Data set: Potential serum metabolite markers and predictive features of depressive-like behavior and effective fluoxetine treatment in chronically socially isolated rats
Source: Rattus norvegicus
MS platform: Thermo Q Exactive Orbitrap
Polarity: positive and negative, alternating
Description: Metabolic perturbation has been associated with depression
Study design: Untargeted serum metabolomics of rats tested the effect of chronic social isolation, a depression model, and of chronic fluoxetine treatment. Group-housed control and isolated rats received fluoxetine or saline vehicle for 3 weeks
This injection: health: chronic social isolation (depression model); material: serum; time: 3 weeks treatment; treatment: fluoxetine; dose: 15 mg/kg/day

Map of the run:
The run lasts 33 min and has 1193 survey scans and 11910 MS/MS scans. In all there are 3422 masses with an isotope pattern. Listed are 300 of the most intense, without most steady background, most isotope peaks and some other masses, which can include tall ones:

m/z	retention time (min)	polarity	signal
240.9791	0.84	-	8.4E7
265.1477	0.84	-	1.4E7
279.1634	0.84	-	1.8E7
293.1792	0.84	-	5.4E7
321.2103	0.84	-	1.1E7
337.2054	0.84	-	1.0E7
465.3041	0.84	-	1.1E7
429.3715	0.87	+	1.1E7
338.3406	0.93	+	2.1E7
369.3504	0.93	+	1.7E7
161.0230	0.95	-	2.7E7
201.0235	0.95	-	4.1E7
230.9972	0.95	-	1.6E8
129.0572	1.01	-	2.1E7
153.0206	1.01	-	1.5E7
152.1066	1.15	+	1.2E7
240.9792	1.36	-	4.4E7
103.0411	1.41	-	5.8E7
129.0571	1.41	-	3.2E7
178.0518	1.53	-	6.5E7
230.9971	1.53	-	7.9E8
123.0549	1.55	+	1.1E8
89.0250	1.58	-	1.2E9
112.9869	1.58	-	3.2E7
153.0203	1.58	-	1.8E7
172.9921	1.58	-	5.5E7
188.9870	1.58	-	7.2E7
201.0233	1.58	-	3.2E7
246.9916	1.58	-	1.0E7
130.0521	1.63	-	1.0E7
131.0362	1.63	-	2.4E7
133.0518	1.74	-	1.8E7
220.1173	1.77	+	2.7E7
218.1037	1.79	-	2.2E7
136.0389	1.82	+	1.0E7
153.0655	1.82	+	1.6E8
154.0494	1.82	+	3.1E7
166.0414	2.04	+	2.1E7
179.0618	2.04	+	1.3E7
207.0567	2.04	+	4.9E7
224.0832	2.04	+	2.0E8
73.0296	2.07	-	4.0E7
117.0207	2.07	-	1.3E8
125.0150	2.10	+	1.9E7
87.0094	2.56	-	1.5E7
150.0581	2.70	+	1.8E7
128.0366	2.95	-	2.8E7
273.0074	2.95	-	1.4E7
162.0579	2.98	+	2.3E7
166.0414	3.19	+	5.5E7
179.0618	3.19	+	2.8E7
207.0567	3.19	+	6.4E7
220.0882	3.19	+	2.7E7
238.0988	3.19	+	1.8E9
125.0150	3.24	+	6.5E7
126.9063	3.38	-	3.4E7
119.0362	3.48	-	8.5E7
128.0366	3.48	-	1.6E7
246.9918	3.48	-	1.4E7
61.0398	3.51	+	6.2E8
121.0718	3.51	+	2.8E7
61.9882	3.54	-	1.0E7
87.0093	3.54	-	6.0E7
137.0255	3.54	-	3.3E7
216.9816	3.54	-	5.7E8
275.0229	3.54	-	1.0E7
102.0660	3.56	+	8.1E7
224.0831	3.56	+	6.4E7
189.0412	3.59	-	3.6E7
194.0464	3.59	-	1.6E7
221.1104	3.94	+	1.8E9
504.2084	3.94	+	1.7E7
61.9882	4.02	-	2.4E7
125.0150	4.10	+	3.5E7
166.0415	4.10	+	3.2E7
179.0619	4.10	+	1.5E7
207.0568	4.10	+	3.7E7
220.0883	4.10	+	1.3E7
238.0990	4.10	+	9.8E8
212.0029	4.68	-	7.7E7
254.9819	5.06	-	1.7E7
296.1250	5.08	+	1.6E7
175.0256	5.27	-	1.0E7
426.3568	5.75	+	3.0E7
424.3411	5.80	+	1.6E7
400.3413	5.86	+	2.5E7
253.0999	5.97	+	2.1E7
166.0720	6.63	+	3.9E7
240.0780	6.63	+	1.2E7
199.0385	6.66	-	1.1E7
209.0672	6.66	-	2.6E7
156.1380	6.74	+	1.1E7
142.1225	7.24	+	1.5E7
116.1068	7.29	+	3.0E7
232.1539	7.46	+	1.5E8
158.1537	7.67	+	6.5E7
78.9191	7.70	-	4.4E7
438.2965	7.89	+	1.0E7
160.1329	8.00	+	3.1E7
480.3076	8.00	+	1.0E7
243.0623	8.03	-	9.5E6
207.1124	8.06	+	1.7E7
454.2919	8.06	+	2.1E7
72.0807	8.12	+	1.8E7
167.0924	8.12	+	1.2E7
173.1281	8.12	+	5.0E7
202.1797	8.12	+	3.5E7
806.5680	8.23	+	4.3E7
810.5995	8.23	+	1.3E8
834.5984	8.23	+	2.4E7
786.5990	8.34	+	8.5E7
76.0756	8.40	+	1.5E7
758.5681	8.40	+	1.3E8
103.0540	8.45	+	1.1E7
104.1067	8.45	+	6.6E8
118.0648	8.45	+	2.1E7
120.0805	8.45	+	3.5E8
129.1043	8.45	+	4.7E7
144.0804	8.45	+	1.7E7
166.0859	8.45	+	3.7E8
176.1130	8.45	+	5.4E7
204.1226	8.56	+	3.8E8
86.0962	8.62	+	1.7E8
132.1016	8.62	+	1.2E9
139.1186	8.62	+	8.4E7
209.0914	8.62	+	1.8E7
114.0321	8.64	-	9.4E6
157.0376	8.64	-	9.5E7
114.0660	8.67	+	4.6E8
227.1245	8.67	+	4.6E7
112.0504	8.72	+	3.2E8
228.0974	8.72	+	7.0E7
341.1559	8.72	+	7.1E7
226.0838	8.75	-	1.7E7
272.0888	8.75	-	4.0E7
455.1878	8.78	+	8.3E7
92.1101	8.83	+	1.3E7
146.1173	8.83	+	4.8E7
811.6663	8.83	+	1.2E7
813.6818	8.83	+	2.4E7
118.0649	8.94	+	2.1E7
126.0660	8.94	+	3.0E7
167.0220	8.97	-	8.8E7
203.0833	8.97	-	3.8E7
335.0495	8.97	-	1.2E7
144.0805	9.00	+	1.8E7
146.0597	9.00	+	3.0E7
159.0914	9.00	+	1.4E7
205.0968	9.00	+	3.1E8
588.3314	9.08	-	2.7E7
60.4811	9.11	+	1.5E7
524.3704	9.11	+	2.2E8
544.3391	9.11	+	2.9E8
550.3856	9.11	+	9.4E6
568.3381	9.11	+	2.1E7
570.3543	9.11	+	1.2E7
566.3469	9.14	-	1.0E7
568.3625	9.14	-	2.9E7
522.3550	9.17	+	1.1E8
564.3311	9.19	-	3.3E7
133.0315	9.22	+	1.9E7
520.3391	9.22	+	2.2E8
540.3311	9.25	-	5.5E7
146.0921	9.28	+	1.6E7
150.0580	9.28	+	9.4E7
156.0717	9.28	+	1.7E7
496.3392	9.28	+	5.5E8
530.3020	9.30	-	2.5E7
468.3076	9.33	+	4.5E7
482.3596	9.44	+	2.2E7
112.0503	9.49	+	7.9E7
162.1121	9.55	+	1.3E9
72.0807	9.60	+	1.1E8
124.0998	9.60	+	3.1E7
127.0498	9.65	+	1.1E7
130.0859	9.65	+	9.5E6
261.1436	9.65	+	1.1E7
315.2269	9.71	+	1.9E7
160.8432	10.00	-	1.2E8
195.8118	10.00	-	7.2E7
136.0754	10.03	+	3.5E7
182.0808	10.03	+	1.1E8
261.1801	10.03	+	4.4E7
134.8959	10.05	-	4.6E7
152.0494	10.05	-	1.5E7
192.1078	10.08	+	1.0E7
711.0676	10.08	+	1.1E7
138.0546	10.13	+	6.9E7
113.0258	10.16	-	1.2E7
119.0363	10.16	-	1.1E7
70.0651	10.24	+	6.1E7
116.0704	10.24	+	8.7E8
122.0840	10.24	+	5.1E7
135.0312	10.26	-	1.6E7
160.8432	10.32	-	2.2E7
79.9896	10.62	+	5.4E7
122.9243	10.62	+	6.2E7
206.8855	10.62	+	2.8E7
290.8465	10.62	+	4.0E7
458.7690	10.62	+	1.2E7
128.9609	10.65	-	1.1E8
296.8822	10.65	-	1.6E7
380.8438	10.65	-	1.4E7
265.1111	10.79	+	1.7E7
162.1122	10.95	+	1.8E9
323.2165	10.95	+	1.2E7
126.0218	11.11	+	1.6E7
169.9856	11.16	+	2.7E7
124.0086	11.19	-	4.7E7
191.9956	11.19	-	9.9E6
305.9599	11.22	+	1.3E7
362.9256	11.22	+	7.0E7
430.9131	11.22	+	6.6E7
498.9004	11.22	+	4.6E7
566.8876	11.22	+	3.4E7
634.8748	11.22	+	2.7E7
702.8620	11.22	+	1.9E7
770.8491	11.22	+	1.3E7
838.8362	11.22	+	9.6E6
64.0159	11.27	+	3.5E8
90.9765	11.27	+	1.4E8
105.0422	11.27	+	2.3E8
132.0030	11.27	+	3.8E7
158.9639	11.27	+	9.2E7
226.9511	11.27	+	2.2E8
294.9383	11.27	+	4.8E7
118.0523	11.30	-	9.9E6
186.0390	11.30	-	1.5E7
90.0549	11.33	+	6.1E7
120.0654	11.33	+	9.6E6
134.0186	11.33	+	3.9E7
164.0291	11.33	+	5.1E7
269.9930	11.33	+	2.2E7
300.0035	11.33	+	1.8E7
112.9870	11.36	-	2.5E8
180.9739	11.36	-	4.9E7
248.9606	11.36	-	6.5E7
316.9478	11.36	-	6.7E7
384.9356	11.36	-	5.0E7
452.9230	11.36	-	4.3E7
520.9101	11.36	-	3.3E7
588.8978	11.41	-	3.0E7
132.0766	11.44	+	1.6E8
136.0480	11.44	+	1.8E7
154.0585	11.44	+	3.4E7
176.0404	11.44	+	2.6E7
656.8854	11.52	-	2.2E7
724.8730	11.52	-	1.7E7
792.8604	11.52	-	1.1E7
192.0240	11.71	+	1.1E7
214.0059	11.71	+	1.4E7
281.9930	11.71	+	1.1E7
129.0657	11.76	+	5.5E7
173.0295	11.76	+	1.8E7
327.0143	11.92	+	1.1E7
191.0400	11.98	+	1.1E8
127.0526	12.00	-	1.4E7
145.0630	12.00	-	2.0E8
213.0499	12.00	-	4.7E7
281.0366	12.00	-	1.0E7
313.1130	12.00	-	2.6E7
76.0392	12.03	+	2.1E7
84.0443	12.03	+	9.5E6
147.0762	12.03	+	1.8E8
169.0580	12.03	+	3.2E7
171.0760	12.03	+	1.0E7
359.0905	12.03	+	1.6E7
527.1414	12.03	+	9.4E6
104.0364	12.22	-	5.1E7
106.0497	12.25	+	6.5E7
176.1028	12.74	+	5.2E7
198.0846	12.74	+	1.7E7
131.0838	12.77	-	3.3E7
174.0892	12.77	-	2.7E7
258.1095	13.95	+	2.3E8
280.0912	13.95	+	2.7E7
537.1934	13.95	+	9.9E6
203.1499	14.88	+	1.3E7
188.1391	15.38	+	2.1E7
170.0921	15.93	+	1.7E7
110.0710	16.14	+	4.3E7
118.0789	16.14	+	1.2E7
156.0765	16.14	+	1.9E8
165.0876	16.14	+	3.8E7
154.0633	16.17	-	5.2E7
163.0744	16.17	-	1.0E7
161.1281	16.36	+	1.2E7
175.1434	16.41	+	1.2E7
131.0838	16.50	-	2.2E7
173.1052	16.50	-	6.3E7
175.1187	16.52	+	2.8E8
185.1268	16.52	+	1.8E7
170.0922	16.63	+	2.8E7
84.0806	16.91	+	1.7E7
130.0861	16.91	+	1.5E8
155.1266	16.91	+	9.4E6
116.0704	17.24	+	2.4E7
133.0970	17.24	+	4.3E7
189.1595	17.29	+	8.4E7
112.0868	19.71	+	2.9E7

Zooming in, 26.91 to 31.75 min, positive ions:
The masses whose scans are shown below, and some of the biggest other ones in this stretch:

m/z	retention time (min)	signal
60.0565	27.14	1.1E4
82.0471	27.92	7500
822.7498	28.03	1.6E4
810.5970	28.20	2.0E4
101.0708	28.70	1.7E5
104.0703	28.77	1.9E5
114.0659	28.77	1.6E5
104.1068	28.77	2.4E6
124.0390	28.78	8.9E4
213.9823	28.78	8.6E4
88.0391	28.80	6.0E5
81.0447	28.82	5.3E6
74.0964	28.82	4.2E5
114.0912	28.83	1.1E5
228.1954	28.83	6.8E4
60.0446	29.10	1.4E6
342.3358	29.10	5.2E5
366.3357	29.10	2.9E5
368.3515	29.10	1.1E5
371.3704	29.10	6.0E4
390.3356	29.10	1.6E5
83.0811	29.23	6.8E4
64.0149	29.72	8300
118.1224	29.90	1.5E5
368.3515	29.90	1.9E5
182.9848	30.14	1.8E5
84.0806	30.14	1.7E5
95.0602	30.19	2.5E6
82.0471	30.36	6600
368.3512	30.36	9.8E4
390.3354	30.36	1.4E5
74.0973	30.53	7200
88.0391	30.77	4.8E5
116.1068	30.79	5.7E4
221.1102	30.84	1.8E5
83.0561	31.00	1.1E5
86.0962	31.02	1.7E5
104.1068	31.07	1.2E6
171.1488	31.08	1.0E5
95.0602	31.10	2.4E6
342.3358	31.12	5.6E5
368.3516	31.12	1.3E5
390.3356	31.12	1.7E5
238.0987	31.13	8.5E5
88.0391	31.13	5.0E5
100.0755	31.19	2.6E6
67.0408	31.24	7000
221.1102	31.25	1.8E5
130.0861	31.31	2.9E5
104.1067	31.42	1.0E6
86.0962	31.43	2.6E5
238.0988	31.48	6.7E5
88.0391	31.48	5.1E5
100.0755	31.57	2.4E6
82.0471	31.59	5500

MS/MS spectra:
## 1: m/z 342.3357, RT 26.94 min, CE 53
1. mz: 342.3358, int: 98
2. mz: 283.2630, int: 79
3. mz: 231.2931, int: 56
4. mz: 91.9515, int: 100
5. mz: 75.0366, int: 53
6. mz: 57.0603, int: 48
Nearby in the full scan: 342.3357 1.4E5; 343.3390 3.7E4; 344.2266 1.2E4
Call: Tentative composition C21H44NO2+.

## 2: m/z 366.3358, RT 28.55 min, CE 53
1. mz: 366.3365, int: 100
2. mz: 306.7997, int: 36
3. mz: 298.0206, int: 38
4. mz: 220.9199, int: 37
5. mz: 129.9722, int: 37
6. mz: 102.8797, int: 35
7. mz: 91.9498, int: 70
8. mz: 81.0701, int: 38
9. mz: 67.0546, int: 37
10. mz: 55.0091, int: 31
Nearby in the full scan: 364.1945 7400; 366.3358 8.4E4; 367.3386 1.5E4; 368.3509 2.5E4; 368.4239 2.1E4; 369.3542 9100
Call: Ion formula C23H44NO2+; adduct and structure open. This scan alone may not settle the call. Some main peaks are unassigned, so the spectrum may be mixed.

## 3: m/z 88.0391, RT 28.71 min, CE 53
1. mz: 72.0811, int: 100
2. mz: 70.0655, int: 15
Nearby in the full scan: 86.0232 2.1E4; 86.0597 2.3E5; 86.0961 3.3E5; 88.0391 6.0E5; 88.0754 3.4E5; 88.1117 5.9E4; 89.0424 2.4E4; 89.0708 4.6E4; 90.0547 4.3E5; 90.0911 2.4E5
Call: Tentative composition C3H6NO2+. Some main peaks are unassigned, so the spectrum may be mixed.

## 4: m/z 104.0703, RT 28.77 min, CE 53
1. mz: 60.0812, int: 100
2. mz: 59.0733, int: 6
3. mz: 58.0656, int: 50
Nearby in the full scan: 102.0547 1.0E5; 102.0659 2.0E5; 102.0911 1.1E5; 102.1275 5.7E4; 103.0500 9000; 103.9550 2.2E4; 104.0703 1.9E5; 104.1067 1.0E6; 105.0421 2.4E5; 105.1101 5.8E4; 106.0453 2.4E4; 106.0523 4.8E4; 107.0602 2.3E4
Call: Ion C4H10NO2+, likely [M+H]+ of C4H9NO2; structure open. Estimated probability 0.74. The spectrum may be mixed.
Peak formulas, by exact mass: 58.0656 = C3H8N+ | 60.0812 = C3H10N+

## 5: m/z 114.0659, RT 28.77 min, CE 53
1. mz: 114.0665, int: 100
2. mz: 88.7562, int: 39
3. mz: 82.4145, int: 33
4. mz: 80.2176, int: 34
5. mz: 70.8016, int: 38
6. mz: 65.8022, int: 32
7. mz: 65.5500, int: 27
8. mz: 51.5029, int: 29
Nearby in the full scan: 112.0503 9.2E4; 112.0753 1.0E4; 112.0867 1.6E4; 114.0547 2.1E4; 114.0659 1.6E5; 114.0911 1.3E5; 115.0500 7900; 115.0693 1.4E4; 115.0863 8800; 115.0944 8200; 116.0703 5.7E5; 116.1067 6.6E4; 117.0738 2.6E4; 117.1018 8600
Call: Tentative composition C4H8N3O+. This scan alone may not settle the call.

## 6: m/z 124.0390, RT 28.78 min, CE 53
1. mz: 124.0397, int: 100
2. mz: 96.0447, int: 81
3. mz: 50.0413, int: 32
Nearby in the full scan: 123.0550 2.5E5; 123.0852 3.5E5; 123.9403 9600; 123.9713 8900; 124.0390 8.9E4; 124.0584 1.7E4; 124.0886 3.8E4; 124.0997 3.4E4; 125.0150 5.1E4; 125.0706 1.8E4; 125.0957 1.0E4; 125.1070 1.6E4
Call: Ion C6H6NO2+, likely [M+H]+ of C6H5NO2; structure open. This scan alone may not settle the call. Estimated probability 0.75. The spectrum may be mixed.
Peak formulas, by exact mass: 96.0447 = C5H6NO+ | 124.0397 = precursor
Ranked candidates for C6H5NO2 [M+H]+: nicotinic acid, O=C(O)c1cccnc1 0.44 | Isonicotinic acid, O=C(O)c1ccncc1 0.13 | Picolinic acid, O=C(O)c1ccccn1 0.03 | something else 0.40

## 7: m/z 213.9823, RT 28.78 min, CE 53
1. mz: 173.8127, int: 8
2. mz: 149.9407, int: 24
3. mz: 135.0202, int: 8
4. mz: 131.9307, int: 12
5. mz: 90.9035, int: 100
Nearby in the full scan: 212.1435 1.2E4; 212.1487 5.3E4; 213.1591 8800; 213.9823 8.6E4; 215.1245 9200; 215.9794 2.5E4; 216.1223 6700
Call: Reads as inorganic or metal-containing ion. This scan alone may not settle the call. Estimated probability 0.78.

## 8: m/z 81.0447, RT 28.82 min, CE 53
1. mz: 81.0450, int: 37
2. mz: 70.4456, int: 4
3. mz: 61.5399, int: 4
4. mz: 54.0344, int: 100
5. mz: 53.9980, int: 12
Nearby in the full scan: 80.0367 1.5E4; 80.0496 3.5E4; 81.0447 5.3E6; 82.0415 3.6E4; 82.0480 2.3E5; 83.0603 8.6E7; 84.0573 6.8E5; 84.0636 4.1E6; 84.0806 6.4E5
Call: Ion C4H5N2+, likely [M+H]+ of C4H4N2; structure open. Estimated probability 0.88.
Peak formulas, by exact mass: 54.0344 = C3H4N+ | 81.0450 = precursor
Ranked candidates for C4H4N2 [M+H]+: Pyrimidine, c1cncnc1 0.29 | Pyridazine, c1ccnnc1 0.07 | Pyrazine, c1cnccn1 0.07 | something else 0.57

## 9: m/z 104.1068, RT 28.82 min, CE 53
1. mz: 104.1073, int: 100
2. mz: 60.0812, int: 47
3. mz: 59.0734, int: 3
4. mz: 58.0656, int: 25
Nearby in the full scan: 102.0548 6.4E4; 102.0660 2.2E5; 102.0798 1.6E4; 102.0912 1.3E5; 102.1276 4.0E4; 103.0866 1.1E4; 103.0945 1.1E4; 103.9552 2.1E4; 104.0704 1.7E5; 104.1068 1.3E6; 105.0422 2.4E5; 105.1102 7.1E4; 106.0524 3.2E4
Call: [M]+ of C5H14NO; best candidate, uncertain: Choline, C[N+](C)(C)CCO. Estimated probability 0.67. Likely class: Organonitrogen compounds.
Peak formulas, by exact mass: 58.0656 = C3H8N+ | 60.0812 = C3H10N+ | 104.1073 = precursor
Ranked candidates for C5H14NO [M]+: Choline, C[N+](C)(C)CCO 0.67 | something else 0.33

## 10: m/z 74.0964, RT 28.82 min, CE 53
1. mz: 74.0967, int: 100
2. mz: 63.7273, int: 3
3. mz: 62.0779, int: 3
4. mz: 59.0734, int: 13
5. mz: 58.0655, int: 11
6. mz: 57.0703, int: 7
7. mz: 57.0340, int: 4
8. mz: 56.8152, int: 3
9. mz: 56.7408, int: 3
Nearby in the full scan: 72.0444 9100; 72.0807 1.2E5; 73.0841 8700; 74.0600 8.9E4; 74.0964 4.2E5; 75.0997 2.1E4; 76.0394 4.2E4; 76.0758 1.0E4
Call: Ion formula C4H12N+; adduct and structure open. Estimated probability 1.00.
Peak formulas, by exact mass: 57.0703 = C4H9+ | 58.0655 = C3H8N+ | 74.0967 = precursor

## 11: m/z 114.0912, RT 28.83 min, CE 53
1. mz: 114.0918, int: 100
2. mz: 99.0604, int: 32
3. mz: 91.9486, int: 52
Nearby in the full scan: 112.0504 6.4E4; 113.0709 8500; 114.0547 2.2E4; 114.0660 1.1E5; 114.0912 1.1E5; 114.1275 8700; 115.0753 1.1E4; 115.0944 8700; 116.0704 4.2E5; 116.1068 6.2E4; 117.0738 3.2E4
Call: Tentative composition C6H12NO+. This scan alone may not settle the call. The spectrum may be mixed.

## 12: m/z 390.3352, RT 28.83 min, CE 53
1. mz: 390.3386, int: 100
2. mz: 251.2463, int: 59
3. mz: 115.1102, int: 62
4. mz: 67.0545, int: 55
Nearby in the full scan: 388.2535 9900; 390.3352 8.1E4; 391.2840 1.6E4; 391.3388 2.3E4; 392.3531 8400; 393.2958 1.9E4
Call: Tentative composition C25H44NO2+. This scan alone may not settle the call.

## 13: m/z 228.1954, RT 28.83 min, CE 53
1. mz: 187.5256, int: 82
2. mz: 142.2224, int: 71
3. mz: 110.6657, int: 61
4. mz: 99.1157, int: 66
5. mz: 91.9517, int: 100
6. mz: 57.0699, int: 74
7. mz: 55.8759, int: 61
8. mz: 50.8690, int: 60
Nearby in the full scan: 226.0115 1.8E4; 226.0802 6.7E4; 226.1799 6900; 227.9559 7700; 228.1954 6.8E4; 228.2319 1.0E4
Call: Ion formula C13H26NO2+; adduct and structure open. Some main peaks are unassigned, so the spectrum may be mixed.

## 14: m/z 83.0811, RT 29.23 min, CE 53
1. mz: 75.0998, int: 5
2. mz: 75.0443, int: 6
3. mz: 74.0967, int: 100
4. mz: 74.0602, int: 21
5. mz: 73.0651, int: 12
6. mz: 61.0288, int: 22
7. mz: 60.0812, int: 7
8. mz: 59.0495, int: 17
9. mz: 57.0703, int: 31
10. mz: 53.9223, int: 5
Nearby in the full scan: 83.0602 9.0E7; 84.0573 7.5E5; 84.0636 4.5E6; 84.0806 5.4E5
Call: Formula: undetermined. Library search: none. The spectrum may be mixed.

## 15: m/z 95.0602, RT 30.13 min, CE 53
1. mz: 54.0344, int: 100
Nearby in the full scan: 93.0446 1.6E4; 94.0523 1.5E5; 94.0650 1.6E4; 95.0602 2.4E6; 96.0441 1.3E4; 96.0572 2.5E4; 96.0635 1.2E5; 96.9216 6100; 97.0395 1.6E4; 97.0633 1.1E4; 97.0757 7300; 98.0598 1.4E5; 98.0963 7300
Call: Ion formula C5H7N2+; adduct and structure open. Estimated probability 0.97.
Peak formulas, by exact mass: 54.0344 = C3H4N+

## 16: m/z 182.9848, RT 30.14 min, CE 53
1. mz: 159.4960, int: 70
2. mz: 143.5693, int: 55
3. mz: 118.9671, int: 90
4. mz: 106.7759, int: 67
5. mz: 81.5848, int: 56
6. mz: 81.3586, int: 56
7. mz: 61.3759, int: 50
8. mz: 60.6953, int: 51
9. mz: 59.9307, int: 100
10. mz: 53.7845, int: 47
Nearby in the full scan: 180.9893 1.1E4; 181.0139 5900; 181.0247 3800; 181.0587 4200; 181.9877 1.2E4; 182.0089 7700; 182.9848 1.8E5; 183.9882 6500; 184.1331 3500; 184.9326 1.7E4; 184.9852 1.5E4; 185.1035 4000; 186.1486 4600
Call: Reads as inorganic or metal-containing ion. This scan alone may not settle the call. Estimated probability 0.78.

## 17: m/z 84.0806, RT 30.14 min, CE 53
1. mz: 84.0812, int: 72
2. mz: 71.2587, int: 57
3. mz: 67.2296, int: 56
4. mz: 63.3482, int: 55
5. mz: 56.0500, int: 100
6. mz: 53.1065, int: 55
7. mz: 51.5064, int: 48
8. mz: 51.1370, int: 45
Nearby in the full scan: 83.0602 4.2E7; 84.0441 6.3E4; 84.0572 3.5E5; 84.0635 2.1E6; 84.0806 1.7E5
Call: Ion formula C5H10N+; adduct and structure open. This scan alone may not settle the call. The spectrum may be mixed.

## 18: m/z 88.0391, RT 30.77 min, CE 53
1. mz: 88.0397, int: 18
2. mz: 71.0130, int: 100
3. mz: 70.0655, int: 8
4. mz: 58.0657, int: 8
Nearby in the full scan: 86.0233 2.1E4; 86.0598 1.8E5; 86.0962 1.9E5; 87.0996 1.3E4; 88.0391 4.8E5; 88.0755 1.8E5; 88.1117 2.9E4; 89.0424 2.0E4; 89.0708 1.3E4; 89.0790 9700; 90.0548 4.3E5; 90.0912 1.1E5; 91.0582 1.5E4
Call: Ion formula C3H6NO2+; adduct and structure open. Estimated probability 1.00.
Peak formulas, by exact mass: 71.0130 = C3H3O2+ | 88.0397 = precursor

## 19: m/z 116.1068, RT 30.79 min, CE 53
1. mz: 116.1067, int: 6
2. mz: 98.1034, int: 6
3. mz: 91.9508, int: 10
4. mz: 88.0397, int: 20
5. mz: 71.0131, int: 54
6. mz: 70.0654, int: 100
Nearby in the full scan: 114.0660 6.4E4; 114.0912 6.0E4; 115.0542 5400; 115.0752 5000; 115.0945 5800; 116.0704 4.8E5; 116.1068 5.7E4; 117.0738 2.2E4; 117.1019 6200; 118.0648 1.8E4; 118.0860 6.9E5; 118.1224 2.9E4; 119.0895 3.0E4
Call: Ion formula C6H14NO+; adduct and structure open. Estimated probability 1.00.
Peak formulas, by exact mass: 70.0654 = C4H8N+ | 116.1067 = precursor

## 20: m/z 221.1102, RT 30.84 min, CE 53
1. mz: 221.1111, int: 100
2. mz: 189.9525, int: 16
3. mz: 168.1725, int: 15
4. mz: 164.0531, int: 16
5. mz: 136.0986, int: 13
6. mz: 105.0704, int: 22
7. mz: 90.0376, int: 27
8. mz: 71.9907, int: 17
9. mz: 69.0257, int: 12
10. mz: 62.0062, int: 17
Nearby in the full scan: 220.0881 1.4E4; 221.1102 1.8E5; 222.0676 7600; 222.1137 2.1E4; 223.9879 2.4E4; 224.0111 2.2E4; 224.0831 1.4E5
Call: Xylazine, Cc1cccc(C)c1NC1=NCCCS1 or a close isomer (C12H16N2S, [M+H]+). Estimated probability 0.90.
Peak formulas, by exact mass: 62.0062 = CH4NS+ | 71.9907 = C2H2NS+ | 90.0376 = C3H8NS+ | 105.0704 = C8H9+ | 164.0531 = C9H10NS+ | 221.1111 = precursor
Ranked candidates for C12H16N2S [M+H]+: Xylazine, Cc1cccc(C)c1NC1=NCCCS1 0.46 | something else 0.54

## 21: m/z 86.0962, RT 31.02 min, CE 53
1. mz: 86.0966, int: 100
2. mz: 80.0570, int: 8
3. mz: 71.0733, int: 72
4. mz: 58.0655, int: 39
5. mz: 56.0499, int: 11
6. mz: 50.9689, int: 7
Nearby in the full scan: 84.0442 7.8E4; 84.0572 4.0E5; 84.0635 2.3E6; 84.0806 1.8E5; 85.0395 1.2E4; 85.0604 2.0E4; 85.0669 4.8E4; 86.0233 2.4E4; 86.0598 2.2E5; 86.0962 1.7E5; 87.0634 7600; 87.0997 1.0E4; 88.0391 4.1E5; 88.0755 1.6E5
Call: Ion formula C5H12N+; adduct and structure open. Estimated probability 1.00.
Peak formulas, by exact mass: 56.0499 = C3H6N+ | 58.0655 = C3H8N+ | 86.0966 = precursor

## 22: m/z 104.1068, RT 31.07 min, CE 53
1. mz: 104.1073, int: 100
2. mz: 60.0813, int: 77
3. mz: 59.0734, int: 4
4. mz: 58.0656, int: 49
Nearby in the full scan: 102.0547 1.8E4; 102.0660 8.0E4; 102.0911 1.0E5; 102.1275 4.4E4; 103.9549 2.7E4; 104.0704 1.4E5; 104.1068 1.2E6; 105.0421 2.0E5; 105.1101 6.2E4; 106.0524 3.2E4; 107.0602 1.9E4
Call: Choline, C[N+](C)(C)CCO; C5H14NO, [M]+. No standard was run. Estimated probability 0.92.
Peak formulas, by exact mass: 58.0656 = C3H8N+ dimethyliminium | 60.0813 = C3H10N+ protonated trimethylamine | 104.1073 = precursor
Ranked candidates for C5H14NO [M]+: Choline, C[N+](C)(C)CCO 0.92 | something else 0.08

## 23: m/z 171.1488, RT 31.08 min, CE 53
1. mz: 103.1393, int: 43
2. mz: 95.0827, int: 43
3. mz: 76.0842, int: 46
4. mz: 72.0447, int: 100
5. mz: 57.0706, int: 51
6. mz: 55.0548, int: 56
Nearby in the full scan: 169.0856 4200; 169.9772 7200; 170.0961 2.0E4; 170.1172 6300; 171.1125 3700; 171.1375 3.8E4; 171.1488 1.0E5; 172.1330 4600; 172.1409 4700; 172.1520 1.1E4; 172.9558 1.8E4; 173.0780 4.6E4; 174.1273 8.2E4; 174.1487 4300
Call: Ion formula C9H19N2O+; adduct and structure open. Estimated probability 0.90.
Peak formulas, by exact mass: 55.0548 = C4H7+ | 57.0706 = C4H9+ | 72.0447 = C3H6NO+

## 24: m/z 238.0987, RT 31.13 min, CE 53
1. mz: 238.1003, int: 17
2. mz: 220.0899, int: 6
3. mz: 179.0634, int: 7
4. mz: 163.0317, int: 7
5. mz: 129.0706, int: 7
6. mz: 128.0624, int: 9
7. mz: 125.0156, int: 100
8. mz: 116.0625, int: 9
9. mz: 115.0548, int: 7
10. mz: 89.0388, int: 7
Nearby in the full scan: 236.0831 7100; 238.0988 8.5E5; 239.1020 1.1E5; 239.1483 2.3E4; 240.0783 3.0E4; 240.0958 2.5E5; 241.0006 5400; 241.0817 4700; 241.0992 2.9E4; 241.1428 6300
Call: Level 3: C13H16ClNO | [M+H]+ | Ketamine or isomer | CNC1(c2ccccc2Cl)CCCCC1=O.
Peak formulas, by exact mass: 89.0388 = C7H5+ | 115.0548 = C9H7+ | 125.0156 = C7H6Cl+ | 129.0706 = C10H9+ | 163.0317 = C10H8Cl+ | 238.1003 = precursor

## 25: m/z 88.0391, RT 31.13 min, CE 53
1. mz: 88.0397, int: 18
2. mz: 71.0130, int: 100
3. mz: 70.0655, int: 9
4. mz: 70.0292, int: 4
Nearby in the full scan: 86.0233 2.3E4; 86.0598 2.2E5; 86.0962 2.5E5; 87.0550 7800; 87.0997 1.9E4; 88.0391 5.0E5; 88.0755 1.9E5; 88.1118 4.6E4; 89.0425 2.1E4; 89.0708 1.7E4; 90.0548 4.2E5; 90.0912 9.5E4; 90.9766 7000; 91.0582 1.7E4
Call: Ion formula C3H6NO2+; adduct and structure open. Estimated probability 1.00.
Peak formulas, by exact mass: 70.0292 = C3H4NO+ | 71.0130 = C3H3O2+ | 88.0397 = precursor

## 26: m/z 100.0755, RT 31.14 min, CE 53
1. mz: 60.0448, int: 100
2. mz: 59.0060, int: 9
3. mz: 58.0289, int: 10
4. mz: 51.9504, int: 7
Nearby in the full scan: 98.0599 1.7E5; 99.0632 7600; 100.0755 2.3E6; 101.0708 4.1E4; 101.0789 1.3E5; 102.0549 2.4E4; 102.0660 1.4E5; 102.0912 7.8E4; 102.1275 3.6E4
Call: Ion formula C5H10NO+; adduct and structure open. Estimated probability 0.99.
Peak formulas, by exact mass: 58.0289 = C2H4NO+ | 60.0448 = C2H6NO+

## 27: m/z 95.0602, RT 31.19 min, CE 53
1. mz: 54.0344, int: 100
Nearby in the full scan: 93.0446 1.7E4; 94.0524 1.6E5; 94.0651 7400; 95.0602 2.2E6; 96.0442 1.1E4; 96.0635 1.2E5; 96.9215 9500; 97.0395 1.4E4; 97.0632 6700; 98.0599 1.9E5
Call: Ion formula C5H7N2+; adduct and structure open. Estimated probability 1.00.
Peak formulas, by exact mass: 54.0344 = C3H4N+

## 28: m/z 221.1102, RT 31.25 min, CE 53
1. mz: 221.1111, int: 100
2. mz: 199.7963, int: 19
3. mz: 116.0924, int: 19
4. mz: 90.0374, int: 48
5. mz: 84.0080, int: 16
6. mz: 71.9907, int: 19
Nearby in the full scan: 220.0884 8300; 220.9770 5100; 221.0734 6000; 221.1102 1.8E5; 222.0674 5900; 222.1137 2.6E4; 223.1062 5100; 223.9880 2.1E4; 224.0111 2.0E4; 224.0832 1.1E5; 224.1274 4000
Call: Xylazine, Cc1cccc(C)c1NC1=NCCCS1; C12H16N2S, [M+H]+. No standard was run. Estimated probability 0.96. Likely class: Benzene and substituted derivatives.
Peak formulas, by exact mass: 71.9907 = C2H2NS+ | 90.0374 = C3H8NS+ | 221.1111 = precursor
Ranked candidates for C12H16N2S [M+H]+: Xylazine, Cc1cccc(C)c1NC1=NCCCS1 0.96 | something else 0.04

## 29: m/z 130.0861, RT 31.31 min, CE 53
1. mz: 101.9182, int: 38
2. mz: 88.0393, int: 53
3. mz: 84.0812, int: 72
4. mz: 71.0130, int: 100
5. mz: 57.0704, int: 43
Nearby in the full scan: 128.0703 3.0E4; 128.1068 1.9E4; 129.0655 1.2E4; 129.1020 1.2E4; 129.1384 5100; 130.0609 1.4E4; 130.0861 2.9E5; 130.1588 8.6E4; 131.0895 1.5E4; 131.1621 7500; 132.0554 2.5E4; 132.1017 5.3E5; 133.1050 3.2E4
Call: Ion formula C6H12NO2+; adduct and structure open. Estimated probability 0.99.
Peak formulas, by exact mass: 57.0704 = C4H9+ | 71.0130 = C3H3O2+ | 84.0812 = C5H10N+ | 88.0393 = C3H6NO2+

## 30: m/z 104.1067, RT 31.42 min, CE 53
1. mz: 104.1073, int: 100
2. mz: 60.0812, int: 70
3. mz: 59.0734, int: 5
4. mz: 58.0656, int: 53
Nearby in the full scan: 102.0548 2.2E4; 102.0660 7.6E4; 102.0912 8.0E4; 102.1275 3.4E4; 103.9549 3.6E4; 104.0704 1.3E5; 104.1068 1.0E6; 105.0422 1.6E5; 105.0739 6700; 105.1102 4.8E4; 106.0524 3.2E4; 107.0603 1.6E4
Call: Choline, C[N+](C)(C)CCO; C5H14NO, [M]+. No standard was run. Estimated probability 0.92.
Peak formulas, by exact mass: 58.0656 = C3H8N+ dimethyliminium | 60.0812 = C3H10N+ protonated trimethylamine | 104.1073 = precursor
Ranked candidates for C5H14NO [M]+: Choline, C[N+](C)(C)CCO 0.92 | something else 0.08

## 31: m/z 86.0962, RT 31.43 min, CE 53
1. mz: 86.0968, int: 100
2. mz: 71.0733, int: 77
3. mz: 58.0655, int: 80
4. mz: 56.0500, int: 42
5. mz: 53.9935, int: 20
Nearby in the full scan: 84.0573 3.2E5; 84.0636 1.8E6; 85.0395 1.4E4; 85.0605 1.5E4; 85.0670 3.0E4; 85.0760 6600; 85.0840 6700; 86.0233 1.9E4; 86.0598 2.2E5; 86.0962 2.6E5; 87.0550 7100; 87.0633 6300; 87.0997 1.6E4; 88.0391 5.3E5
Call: Ion formula C5H12N+; adduct and structure open. Estimated probability 1.00. Likely class: Organonitrogen compounds.
Peak formulas, by exact mass: 56.0500 = C3H6N+ | 58.0655 = C3H8N+ | 86.0968 = precursor

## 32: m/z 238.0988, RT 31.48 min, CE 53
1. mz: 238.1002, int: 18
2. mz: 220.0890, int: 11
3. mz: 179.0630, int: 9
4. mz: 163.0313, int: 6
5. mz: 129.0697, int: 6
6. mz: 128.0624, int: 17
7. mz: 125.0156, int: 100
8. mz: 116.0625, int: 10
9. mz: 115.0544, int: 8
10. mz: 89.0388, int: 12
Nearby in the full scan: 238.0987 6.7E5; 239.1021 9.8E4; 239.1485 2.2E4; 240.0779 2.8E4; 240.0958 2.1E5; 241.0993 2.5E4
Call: [M+H]+ of C13H16ClNO. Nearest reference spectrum Ketamine, CNC1(c2ccccc2Cl)CCCCC1=O; the fit is partial, so an isomer is as likely.
Peak formulas, by exact mass: 89.0388 = C7H5+ | 115.0544 = C9H7+ | 116.0625 = C9H8+• | 125.0156 = C7H6Cl+ | 128.0624 = C10H8+• | 129.0697 = C10H9+ | 163.0313 = C10H8Cl+ | 238.1002 = precursor

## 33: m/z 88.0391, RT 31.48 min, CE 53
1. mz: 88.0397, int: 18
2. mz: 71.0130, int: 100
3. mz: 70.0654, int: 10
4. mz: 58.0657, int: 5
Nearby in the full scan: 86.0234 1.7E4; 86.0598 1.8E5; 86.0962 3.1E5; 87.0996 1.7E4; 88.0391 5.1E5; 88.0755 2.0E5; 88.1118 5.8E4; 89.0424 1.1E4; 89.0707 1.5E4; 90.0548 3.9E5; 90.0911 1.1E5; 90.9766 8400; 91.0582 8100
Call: Ion formula C3H6NO2+; adduct and structure open. Estimated probability 1.00.
Peak formulas, by exact mass: 71.0130 = C3H3O2+ | 88.0397 = precursor

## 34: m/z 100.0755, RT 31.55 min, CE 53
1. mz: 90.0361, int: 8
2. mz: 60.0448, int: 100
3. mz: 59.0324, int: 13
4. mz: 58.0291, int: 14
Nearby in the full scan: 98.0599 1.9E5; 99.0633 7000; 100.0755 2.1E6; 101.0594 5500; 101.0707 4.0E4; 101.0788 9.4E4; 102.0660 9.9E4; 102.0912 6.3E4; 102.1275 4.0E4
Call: Ion formula C5H10NO+; adduct and structure open. Estimated probability 0.99.
Peak formulas, by exact mass: 58.0291 = C2H4NO+ | 60.0448 = C2H6NO+

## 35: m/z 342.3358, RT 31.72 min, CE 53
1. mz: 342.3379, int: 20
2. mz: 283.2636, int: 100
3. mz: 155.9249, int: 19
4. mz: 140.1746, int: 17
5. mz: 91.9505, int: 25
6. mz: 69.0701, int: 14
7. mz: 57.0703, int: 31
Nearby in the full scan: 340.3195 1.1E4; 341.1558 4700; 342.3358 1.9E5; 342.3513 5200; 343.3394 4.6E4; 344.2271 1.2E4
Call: Ion formula C21H44NO2+; adduct and structure open. Estimated probability 0.98.
Peak formulas, by exact mass: 57.0703 = C4H9+ | 69.0701 = C5H9+ | 283.2636 = C18H35O2+ | 342.3379 = precursor

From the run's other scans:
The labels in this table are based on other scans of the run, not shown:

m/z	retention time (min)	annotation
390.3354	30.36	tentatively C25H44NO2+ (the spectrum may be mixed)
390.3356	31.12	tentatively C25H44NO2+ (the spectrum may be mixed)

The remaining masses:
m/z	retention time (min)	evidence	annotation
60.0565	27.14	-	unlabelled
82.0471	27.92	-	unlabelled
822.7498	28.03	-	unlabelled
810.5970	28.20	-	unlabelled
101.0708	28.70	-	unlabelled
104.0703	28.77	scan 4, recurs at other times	probably C4H9NO2 [M+H]+ (the spectrum may be mixed) (perhaps background, or a peak's tail)
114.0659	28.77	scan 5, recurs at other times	tentatively C4H8N3O+ (perhaps background, or a peak's tail)
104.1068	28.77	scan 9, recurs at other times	tentatively Choline, C5H14NO [M]+ (perhaps background, or a peak's tail)
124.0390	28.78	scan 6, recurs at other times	probably C6H5NO2 [M+H]+ (the spectrum may be mixed) (perhaps background, or a peak's tail)
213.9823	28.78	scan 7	probably an inorganic or metal-containing ion
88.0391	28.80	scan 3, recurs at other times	tentatively C3H6NO2+ (the spectrum may be mixed) (perhaps background, or a peak's tail)
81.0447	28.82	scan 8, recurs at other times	probably C4H4N2 [M+H]+ (perhaps background, or a peak's tail)
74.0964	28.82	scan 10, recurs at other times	C4H12N+ (perhaps background, or a peak's tail)
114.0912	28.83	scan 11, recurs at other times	tentatively C6H12NO+ (the spectrum may be mixed) (perhaps background, or a peak's tail)
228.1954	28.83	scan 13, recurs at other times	probably C13H26NO2+ (the spectrum may be mixed) (perhaps background, or a peak's tail)
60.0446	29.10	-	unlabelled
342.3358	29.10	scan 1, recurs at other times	tentatively C21H44NO2+ (perhaps background, or a peak's tail)
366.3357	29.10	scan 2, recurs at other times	probably C23H44NO2+ (the spectrum may be mixed) (perhaps background, or a peak's tail)
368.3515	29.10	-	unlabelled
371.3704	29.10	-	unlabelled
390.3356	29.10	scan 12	tentatively C25H44NO2+
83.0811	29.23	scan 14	unlabelled
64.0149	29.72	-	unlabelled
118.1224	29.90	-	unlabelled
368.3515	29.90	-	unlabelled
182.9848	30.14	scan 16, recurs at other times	probably an inorganic or metal-containing ion (perhaps background, or a peak's tail)
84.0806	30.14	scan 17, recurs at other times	probably C5H10N+ (the spectrum may be mixed) (perhaps background, or a peak's tail)
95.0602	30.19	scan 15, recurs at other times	C5H7N2+ (perhaps background, or a peak's tail)
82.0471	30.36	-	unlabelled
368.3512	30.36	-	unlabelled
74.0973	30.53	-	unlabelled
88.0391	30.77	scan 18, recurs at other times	C3H6NO2+ (perhaps background, or a peak's tail)
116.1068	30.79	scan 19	C6H14NO+
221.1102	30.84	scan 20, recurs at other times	Xylazine or an isomer, C12H16N2S [M+H]+ (perhaps background, or a peak's tail)
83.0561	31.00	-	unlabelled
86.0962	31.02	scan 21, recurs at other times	C5H12N+ (perhaps background, or a peak's tail)
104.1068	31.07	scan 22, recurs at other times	Choline, C5H14NO [M]+ (perhaps background, or a peak's tail)
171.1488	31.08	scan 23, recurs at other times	C9H19N2O+ (perhaps background, or a peak's tail)
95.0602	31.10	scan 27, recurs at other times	C5H7N2+ (perhaps background, or a peak's tail)
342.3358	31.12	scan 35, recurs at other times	C21H44NO2+ (perhaps background, or a peak's tail)
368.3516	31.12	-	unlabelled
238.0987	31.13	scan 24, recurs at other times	tentatively Ketamine or an isomer, C13H16ClNO [M+H]+ (perhaps background, or a peak's tail)
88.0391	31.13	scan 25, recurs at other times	C3H6NO2+ (perhaps background, or a peak's tail)
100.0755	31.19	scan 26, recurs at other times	C5H10NO+ (perhaps background, or a peak's tail)
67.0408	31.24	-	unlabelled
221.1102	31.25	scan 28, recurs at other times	Xylazine, C12H16N2S [M+H]+ (perhaps background, or a peak's tail)
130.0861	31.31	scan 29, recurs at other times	C6H12NO2+ (perhaps background, or a peak's tail)
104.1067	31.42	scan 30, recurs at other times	Choline, C5H14NO [M]+ (perhaps background, or a peak's tail)
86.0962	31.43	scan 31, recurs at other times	C5H12N+ (perhaps background, or a peak's tail)
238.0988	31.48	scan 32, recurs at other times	tentatively Ketamine or an isomer, C13H16ClNO [M+H]+ (perhaps background, or a peak's tail)
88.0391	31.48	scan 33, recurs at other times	C3H6NO2+ (perhaps background, or a peak's tail)
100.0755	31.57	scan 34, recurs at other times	C5H10NO+ (perhaps background, or a peak's tail)
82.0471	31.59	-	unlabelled